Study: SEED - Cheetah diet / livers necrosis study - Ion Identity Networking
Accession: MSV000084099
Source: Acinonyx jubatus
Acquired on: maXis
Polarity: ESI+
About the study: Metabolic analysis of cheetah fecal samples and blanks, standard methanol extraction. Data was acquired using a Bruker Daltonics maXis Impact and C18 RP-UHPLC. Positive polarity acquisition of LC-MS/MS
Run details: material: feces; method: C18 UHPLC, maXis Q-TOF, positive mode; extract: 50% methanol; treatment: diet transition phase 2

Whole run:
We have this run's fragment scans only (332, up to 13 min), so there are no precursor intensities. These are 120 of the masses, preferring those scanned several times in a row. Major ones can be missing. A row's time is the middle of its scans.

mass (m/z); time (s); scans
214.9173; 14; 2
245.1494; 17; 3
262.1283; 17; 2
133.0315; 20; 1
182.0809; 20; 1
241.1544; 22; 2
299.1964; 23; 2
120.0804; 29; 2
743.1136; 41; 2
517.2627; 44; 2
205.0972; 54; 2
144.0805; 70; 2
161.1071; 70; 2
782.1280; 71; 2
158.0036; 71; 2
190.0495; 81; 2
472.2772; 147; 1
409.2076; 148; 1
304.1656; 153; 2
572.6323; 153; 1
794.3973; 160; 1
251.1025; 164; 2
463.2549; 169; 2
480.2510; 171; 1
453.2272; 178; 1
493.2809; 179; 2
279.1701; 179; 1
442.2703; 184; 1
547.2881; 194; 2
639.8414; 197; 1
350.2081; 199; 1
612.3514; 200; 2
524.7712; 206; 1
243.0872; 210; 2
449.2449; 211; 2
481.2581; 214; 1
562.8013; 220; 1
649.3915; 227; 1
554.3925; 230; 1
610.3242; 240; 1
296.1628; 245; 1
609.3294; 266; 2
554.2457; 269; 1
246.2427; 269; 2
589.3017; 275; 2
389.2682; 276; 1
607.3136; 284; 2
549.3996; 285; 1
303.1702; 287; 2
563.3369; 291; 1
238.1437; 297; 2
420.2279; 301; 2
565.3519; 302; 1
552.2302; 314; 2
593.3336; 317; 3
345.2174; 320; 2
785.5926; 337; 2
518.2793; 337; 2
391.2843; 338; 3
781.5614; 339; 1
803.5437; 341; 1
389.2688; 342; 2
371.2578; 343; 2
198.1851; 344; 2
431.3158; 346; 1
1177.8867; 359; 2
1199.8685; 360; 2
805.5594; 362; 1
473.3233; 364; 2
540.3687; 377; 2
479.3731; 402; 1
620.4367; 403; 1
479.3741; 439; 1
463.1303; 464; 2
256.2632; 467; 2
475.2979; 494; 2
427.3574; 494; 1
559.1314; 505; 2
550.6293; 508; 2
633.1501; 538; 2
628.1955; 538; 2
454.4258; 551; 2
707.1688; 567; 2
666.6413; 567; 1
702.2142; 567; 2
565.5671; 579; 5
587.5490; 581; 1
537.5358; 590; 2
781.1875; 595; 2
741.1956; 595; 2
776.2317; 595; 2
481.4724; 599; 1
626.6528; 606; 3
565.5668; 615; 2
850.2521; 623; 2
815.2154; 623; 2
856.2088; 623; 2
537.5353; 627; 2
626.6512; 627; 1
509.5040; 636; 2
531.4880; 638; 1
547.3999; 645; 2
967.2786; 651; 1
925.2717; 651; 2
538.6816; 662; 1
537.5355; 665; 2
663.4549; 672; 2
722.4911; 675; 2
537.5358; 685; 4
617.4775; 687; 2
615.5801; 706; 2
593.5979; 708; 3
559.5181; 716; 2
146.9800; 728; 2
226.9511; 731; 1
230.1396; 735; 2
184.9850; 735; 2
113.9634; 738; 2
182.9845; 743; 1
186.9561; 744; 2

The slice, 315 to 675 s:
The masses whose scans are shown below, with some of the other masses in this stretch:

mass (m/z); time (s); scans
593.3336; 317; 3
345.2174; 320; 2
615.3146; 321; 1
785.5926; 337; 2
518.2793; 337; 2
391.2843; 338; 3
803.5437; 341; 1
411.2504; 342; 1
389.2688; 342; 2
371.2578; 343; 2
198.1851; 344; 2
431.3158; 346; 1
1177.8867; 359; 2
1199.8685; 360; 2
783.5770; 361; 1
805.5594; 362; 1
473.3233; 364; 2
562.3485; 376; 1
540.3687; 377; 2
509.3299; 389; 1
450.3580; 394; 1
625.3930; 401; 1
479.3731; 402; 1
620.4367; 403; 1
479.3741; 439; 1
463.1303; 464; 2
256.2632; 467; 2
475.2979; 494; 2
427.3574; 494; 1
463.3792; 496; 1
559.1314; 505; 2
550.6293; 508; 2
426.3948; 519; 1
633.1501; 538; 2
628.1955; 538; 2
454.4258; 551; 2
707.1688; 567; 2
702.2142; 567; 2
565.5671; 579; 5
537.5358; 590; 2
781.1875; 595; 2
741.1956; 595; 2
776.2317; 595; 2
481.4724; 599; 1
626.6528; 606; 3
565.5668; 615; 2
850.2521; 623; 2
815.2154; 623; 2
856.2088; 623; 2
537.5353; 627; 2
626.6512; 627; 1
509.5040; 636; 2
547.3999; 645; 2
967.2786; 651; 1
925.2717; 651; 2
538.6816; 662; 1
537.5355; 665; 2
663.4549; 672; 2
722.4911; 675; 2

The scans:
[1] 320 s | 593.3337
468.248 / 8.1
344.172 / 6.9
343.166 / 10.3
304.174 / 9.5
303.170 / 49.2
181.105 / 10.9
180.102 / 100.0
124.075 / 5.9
[M+H]+ of C33H44N4O6; best candidate, uncertain: Urobilinogen, CCC1=C(C)C(Cc2[nH]c(Cc3[nH]c(CC4NC(=O)C(C)=C4CC)c(C)c3CCC(=O)O)c(CCC(=O)O)c2C)NC1=O. (p = 0.65). Likely class: Tetrapyrroles and derivatives.
Possible structures for C33H44N4O6 [M+H]+ (probability):
- Urobilinogen, CCC1=C(C)C(Cc2[nH]c(Cc3[nH]c(CC4NC(=O)C(C)=C4CC)c(C)c3CCC(=O)O)c(CCC(=O)O)c2C)NC1=O, p=0.65
- CCC1=C(C)C(Cc2[nH]c(Cc3[nH]c(CC4NC(=O)C(CC)=C4C)c(C)c3CCC(=O)O)c(CCC(=O)O)c2C)NC1=O, p=0.06
- other, p=0.29

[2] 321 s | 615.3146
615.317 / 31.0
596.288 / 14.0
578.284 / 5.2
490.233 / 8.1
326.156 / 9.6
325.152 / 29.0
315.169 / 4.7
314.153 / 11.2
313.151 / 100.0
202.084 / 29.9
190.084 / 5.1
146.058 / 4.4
Comes out with scan 1, and together they fit one molecule, C33H44N4O6, as [M+H]+ there and [M+Na]+ here. Likely Urobilinogen, CCC1=C(C)C(Cc2[nH]c(Cc3[nH]c(CC4NC(=O)C(C)=C4CC)c(C)c3CCC(=O)O)c(CCC(=O)O)c2C)NC1=O (C33H44N4O6, [M+Na]+). (p = 0.72). Likely class: Tetrapyrroles and derivatives.
Possible structures for C33H44N4O6 [M+Na]+ (probability):
- Urobilinogen, CCC1=C(C)C(Cc2[nH]c(Cc3[nH]c(CC4NC(=O)C(C)=C4CC)c(C)c3CCC(=O)O)c(CCC(=O)O)c2C)NC1=O, p=0.72
- CCC1=C(C)C(Cc2[nH]c(Cc3[nH]c(CC4NC(=O)C(CC)=C4C)c(C)c3CCC(=O)O)c(CCC(=O)O)c2C)NC1=O, p=0.08
- other, p=0.20

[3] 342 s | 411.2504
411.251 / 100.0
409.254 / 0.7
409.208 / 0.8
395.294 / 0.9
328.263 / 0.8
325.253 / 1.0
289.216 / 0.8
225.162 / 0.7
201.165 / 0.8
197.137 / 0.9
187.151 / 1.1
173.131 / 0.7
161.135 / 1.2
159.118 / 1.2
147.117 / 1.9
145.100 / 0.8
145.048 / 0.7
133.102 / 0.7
Best ion formula, uncertain: C24H36NaO4+.

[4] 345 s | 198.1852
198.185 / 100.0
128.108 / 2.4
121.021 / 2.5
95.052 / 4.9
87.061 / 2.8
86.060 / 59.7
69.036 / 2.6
Likely formula C12H23NO ([M+H]+, ion C12H24NO+). A better scan would help confirm this. (p = 0.80).
Possible structures for C12H23NO [M+H]+ (probability):
- N-Octyl-2-pyrrolidone, CCCCCCCCN1CCCC1=O, p=0.15
- Azacyclotridecan-2-one, O=C1CCCCCCCCCCCN1, p=0.04
- other, p=0.81

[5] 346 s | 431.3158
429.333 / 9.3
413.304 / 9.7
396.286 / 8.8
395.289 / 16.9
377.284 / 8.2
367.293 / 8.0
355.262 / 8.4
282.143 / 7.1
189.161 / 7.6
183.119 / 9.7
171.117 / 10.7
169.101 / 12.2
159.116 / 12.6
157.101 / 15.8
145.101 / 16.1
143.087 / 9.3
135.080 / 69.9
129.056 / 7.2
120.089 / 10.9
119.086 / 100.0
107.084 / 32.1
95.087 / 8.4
Likely formula C27H42O4 ([M+H]+, ion C27H43O4+). (p = 0.79)

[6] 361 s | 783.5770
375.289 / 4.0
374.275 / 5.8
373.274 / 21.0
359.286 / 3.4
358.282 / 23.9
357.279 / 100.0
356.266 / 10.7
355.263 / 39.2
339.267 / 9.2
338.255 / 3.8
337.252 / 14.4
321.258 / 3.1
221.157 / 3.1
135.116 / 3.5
Tentatively CC(CCC(=O)O)C1CCC2C3C(O)CC4CC(OC(=O)CCC(C)C5CCC6C7C(O)CC8CC(O)CCC8(C)C7CC(O)C56C)CCC4(C)C3CCC12C or a related isomer (C48H78O8, [M+H]+). (p = 0.52).
Possible structures for C48H78O8 [M+H]+ (probability):
- CC(CCC(=O)O)C1CCC2C3C(O)CC4CC(OC(=O)CCC(C)C5CCC6C7C(O)CC8CC(O)CCC8(C)C7CC(O)C56C)CCC4(C)C3CCC12C, p=0.38
- CC(CCC(=O)OC1CCC2(C)C(C1)CC(O)C1C2CC(O)C2(C)C(C(C)CCC(=O)O)CCC12)C1CCC2C3CCC4CC(O)CCC4(C)C3CC(O)C12C, p=0.10
- CC(CCC(=O)OC1CCC2(C)C(C1)CC(O)C1C2CC(O)C2(C)C(C(C)CCC(=O)O)CCC12)C1CCC2C3C(O)CC4CC(O)CCC4(C)C3CCC12C, p=0.07
- other, p=0.45

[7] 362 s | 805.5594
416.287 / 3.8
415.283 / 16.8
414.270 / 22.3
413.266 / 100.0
Comes out with scan 6, and the two masses fit one molecule, C48H78O8, as [M+H]+ there and [M+Na]+ here. Tentatively CC(CCC(=O)O)C1CCC2C3C(O)CC4CC(OC(=O)CCC(C)C5CCC6C7C(O)CC8CC(O)CCC8(C)C7CC(O)C56C)CCC4(C)C3CCC12C or a related isomer (C48H78O8, [M+Na]+). Another ion of the same compound would help confirm this. (p = 0.51)

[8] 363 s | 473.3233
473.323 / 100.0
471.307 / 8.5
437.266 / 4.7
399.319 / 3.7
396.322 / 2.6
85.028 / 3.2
Best ion formula, uncertain: C27H46NaO5+. A better scan would help confirm this.

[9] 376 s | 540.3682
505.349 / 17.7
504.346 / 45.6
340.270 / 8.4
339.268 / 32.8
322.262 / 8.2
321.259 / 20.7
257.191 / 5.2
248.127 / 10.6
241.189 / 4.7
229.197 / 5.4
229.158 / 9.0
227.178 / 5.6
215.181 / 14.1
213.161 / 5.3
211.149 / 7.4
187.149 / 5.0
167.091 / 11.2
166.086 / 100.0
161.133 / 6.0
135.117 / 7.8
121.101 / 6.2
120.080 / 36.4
Mass differences fit 2 H2O to 504.346. Likely Phe-DCA, CC(CCC(=O)NC(Cc1ccccc1)C(=O)O)C1CCC2C3CCC4CC(O)CCC4(C)C3CC(O)C12C (C33H49NO5, [M+H]+). (p = 0.73). Likely class: Steroids and steroid derivatives.
Possible structures for C33H49NO5 [M+H]+ (probability):
- Phe-DCA, CC(CCC(=O)NC(Cc1ccccc1)C(=O)O)C1CCC2C3CCC4CC(O)CCC4(C)C3CC(O)C12C, p=0.73
- Phenylalanine conjugated chenodeoxycholic acid, CC(CCC(=O)NC(Cc1ccccc1)C(=O)O)C1CCC2C3C(O)CC4CC(O)CCC4(C)C3CCC12C, p=0.04
- other, p=0.23

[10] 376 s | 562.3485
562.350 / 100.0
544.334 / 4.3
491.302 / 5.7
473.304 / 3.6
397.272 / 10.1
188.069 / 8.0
Appears at about the same time as scan 9, and together they fit one molecule, C33H49NO5, as [M+H]+ there and [M+Na]+ here. [M+Na]+ of C33H49NO5; probably Phe-DCA, CC(CCC(=O)NC(Cc1ccccc1)C(=O)O)C1CCC2C3CCC4CC(O)CCC4(C)C3CC(O)C12C or a near isomer. (p = 0.90). Likely class: Steroids and steroid derivatives.
Possible structures for C33H49NO5 [M+Na]+ (probability):
- Phe-DCA, CC(CCC(=O)NC(Cc1ccccc1)C(=O)O)C1CCC2C3CCC4CC(O)CCC4(C)C3CC(O)C12C, p=0.21
- Phenylalanine conjugated chenodeoxycholic acid, CC(CCC(=O)NC(Cc1ccccc1)C(=O)O)C1CCC2C3C(O)CC4CC(O)CCC4(C)C3CCC12C, p=0.06
- CC(CCC(=O)NC(Cc1ccccc1)C(=O)O)C1CCC2C3C(O)CC4CCCCC4(C)C3CC(O)C12C (in silico), p=0.05
- other, p=0.68

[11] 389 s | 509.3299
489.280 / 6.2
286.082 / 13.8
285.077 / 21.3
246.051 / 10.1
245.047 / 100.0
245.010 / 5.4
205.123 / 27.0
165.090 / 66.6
Likely formula C29H48O5S ([M+H]+, ion C29H49O5S+). (p = 0.88).
Possible structures for C29H48O5S [M+H]+ (probability):
- Cc1c(C)c2c(c(C)c1OS(=O)(=O)O)CCC(C)(C=CCC(C)CCCC(C)CCCC(C)C)O2 (in silico), p=0.10
- other, p=0.90

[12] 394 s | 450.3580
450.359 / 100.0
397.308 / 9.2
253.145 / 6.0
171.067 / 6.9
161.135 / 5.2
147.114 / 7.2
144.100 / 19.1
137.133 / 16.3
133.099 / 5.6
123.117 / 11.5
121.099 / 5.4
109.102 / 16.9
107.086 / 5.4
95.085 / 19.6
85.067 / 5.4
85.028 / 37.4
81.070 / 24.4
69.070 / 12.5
Composition C27H48NO4+; not identified further. (p = 1.00)

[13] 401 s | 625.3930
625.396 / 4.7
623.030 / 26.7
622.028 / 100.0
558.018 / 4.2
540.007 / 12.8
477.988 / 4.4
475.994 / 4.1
Best ion formula, uncertain: C34H57O10+. The call may need more than this one scan. Some main peaks are unassigned, so the spectrum may be mixed.

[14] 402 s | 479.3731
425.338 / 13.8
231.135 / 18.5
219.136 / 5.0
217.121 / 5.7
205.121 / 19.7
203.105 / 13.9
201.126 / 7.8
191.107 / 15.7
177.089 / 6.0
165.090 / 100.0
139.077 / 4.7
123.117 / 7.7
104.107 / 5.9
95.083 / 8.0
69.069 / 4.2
Likely formula C29H50O5 ([M+H]+, ion C29H51O5+). (p = 0.91). Likely class: Prenol lipids. A better scan would help confirm this.
Possible structures for C29H50O5 [M+H]+ (probability):
- Cc1c(C)c2c(c(C)c1O)CCC(C)(CCCC(C)CCCC(C)(O)CCC(O)C(C)(C)O)O2, p=0.41
- Cc1c(C)c2c(c(C)c1O)CCC(C)(CCCC(CO)CCCC(CO)CCCC(C)CO)O2, p=0.08
- CCC(O)C(O)CCC(C)(O)CCCC(C)CCCC1(C)CCc2c(C)c(O)c(C)c(C)c2O1, p=0.06
- other, p=0.45

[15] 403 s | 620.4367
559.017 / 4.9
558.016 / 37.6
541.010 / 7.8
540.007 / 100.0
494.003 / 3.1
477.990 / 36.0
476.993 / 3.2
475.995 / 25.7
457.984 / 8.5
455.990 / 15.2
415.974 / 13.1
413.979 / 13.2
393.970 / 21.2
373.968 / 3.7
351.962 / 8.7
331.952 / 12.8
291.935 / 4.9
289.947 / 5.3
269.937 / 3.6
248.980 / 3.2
Best ion formula, uncertain: C32H62NO10+. The call may need more than this one scan. Some main peaks are unassigned, so the spectrum may be mixed.

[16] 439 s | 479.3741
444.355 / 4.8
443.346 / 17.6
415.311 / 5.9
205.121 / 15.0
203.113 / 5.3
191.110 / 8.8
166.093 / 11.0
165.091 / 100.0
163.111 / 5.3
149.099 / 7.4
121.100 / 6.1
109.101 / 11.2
Tentatively Cc1c(C)c2c(c(C)c1O)CCC(C)(CCCC(C)CCCC(C)(O)CCC(O)C(C)(C)O)O2 or a related isomer (C29H50O5, [M+H]+). (p = 0.51). Likely class: Prenol lipids. A better scan would help confirm this.
Possible structures for C29H50O5 [M+H]+ (probability):
- Cc1c(C)c2c(c(C)c1O)CCC(C)(CCCC(C)CCCC(C)(O)CCC(O)C(C)(C)O)O2, p=0.37
- Cc1c(C)c2c(c(C)c1O)CCC(C)(CCCC(CO)CCCC(CO)CCCC(C)CO)O2, p=0.07
- CCC(O)C(O)CCC(C)(O)CCCC(C)CCCC1(C)CCc2c(C)c(O)c(C)c(C)c2O1, p=0.05
- other, p=0.51

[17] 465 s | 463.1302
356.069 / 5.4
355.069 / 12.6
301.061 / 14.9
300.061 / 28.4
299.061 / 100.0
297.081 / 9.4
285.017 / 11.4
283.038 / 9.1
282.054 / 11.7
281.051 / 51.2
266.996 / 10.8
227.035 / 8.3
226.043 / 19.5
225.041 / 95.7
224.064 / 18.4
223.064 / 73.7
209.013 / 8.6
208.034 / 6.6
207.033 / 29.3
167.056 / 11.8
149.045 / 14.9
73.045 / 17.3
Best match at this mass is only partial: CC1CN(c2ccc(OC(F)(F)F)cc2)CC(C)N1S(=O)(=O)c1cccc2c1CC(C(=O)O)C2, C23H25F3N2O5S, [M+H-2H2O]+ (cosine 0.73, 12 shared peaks).

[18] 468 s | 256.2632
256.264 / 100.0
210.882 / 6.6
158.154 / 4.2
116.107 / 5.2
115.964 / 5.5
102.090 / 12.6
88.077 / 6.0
Likely formula C16H33NO ([M+H]+, ion C16H34NO+). (p = 0.91)

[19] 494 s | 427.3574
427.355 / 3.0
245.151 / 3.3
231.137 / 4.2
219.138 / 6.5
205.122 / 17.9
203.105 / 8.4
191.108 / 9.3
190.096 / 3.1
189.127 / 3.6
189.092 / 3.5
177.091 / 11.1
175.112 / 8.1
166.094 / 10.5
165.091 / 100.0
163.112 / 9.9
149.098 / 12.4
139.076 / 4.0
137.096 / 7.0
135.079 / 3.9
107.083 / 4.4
Composition C29H47O2+; not identified further. (p = 0.94). Likely class: Prenol lipids.
Possible structures for C29H46O2 [M+H]+ (probability):
- CC(C)=CCCC(C)=CCCC(C)CCCC1(C)CCc2c(C)c(O)c(C)c(C)c2O1, p=0.48
- other, p=0.52

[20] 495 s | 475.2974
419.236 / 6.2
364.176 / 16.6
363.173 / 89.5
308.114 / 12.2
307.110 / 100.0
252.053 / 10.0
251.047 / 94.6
Likely formula C28H43O4P ([M+H]+, ion C28H44O4P+). (p = 0.90)

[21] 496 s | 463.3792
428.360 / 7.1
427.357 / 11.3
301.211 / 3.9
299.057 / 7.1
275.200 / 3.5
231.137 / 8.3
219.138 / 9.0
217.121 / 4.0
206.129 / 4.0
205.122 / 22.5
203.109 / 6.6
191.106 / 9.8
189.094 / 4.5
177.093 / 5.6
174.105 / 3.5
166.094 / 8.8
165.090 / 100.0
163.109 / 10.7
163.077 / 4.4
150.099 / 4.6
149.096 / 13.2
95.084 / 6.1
Likely formula C29H50O4 ([M+H]+, ion C29H51O4+). (p = 0.95).
Possible structures for C29H50O4 [M+H]+ (probability):
- Cc1c(C)c2c(c(C)c1O)CCC(C)(CCCC(C)CCCC(C)(O)CCCC(C)(C)O)O2, p=0.22
- Cc1c(C)c2c(c(C)c1O)CCC(C)(CCCC(C)CC(O)CC(C)CCCC(C)(C)O)O2, p=0.05
- CC1=C(C)C(=O)C(CCC(C)(O)CCCC(C)CCCC(C)CCCC(C)CO)=C(C)C1=O, p=0.04
- other, p=0.69

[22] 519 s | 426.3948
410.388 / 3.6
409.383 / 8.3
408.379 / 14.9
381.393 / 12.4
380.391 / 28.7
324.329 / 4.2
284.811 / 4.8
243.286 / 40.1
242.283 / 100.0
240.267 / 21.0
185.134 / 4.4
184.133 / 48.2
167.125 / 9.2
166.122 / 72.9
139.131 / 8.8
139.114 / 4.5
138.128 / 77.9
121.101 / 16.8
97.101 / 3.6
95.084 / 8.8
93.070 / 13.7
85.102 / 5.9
Likely formula C26H51NO3 ([M+H]+, ion C26H52NO3+). (p = 0.99).
Possible structures for C26H51NO3 [M+H]+ (probability):
- CCCCCCCCCCCCCCCCNC(=O)CCCCCCCCC(=O)O (in silico), p=0.18
- other, p=0.82

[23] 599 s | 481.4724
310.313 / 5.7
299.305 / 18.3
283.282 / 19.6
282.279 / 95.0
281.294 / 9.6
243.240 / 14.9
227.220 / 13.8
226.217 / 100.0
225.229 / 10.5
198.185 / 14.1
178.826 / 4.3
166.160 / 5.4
Likely formula C30H60N2O2 ([M+H]+, ion C30H61N2O2+). (p = 0.97).
Possible structures for C30H60N2O2 [M+H]+ (probability):
- CCCCCCCCCCCCCCCC(=O)NCCNC(=O)CCCCCCCCCCC (in silico), p=0.18
- other, p=0.82

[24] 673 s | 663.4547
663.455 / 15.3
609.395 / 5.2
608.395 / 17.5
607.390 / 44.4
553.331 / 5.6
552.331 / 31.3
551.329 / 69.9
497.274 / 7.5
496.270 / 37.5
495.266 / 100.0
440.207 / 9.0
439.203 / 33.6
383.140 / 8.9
[M+H]+ of Tris(2,4-di-tert-butylphenyl)phosphate (C42H63O4P); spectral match. CC(C)(C)c1ccc(OP(=O)(Oc2ccc(C(C)(C)C)cc2C(C)(C)C)Oc2ccc(C(C)(C)C)cc2C(C)(C)C)c(C(C)(C)C)c1 Isomers are not excluded.

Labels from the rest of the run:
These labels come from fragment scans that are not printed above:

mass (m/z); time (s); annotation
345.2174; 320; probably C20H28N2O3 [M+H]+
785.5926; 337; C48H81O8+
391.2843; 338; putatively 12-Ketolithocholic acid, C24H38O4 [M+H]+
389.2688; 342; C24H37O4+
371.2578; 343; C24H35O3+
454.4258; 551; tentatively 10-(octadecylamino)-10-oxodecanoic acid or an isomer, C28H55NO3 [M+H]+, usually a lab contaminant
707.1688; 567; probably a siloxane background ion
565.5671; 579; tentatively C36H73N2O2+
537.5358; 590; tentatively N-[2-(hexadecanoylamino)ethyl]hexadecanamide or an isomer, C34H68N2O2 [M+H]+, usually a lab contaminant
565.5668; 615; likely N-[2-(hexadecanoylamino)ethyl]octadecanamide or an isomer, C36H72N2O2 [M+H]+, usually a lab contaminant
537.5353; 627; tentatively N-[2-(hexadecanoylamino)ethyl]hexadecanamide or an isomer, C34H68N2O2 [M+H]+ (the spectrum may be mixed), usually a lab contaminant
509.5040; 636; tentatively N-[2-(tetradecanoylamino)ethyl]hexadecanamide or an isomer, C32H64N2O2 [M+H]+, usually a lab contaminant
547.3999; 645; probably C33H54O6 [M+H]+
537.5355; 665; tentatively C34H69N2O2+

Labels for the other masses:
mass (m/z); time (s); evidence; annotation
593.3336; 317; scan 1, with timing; probably [M+H]+ of the molecule that gives 615.3146 (likely Urobilinogen)
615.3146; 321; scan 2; likely Urobilinogen, C33H44N4O6 [M+Na]+
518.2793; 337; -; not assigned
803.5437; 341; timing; probably [2M+Na]+ of the molecule that gives 391.2843 (putatively 12-Ketolithocholic acid)
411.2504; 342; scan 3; tentatively C24H36NaO4+
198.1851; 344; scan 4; probably C12H23NO [M+H]+
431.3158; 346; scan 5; probably C27H42O4 [M+H]+
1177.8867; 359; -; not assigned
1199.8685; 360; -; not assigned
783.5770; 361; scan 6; tentatively CC(CCC(=O)O)C1CCC2C3C(O)CC4CC(OC(=O)CCC(C)C5CCC6C7C(O)CC8CC(O)CCC8(C)C7CC(O)C56C)CCC4(C)C3CCC12C or an isomer, C48H78O8 [M+H]+
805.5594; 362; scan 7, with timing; probably [M+Na]+ of the molecule that gives 783.5770 (C48H78O8)
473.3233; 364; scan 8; tentatively C27H46NaO5+
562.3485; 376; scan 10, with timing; probably [M+Na]+ of the molecule that gives 540.3687 (likely Phe-DCA)
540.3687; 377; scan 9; likely Phe-DCA, C33H49NO5 [M+H]+
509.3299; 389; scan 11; probably C29H48O5S [M+H]+
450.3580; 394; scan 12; C27H48NO4+
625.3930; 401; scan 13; tentatively C34H57O10+ (the spectrum may be mixed)
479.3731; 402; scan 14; probably C29H50O5 [M+H]+
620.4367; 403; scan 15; tentatively C32H62NO10+ (the spectrum may be mixed)
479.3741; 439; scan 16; tentatively Cc1c(C)c2c(c(C)c1O)CCC(C)(CCCC(C)CCCC(C)(O)CCC(O)C(C)(C)O)O2 or an isomer, C29H50O5 [M+H]+
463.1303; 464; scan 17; not assigned
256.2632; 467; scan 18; probably C16H33NO [M+H]+
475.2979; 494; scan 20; probably C28H43O4P [M+H]+
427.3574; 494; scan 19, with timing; probably [M+H-2H2O]+ of the molecule that gives 463.3792 (C29H50O4)
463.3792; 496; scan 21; probably C29H50O4 [M+H]+
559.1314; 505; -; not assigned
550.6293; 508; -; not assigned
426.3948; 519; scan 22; probably C26H51NO3 [M+H]+
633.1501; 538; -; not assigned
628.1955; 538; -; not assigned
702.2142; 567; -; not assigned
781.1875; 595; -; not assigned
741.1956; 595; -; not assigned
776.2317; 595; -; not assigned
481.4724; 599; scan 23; probably C30H60N2O2 [M+H]+
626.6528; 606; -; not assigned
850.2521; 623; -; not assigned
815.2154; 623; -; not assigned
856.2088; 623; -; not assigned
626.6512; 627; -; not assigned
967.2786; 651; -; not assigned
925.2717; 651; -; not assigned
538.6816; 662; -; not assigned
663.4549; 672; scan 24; putatively Tris(2,4-di-tert-butylphenyl)phosphate, C42H63O4P [M+H]+, usually a lab contaminant
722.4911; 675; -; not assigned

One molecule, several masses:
- At 321 s, 2 masses probably come from one molecule, likely Urobilinogen (C33H44N4O6): 615.3146 [M+Na]+ and 593.3336 [M+H]+.
- At 338 s, 2 masses probably come from one molecule, putatively 12-Ketolithocholic acid (C24H38O4): 391.2843 [M+H]+ and 803.5437 [2M+Na]+.
- At 361 s, 2 masses probably come from one molecule, tentatively CC(CCC(=O)O)C1CCC2C3C(O)CC4CC(OC(=O)CCC(C)C5CCC6C7C(O)CC8CC(O)CCC8(C)C7CC(O)C56C)CCC4(C)C3CCC12C or an isomer (C48H78O8): 783.5770 [M+H]+ and 805.5594 [M+Na]+.
- At 377 s, 2 masses probably come from one molecule, likely Phe-DCA (C33H49NO5): 540.3687 [M+H]+ and 562.3485 [M+Na]+.
- At 496 s, 2 masses probably come from one molecule, C29H50O4: 463.3792 [M+H]+ and 427.3574 [M+H-2H2O]+.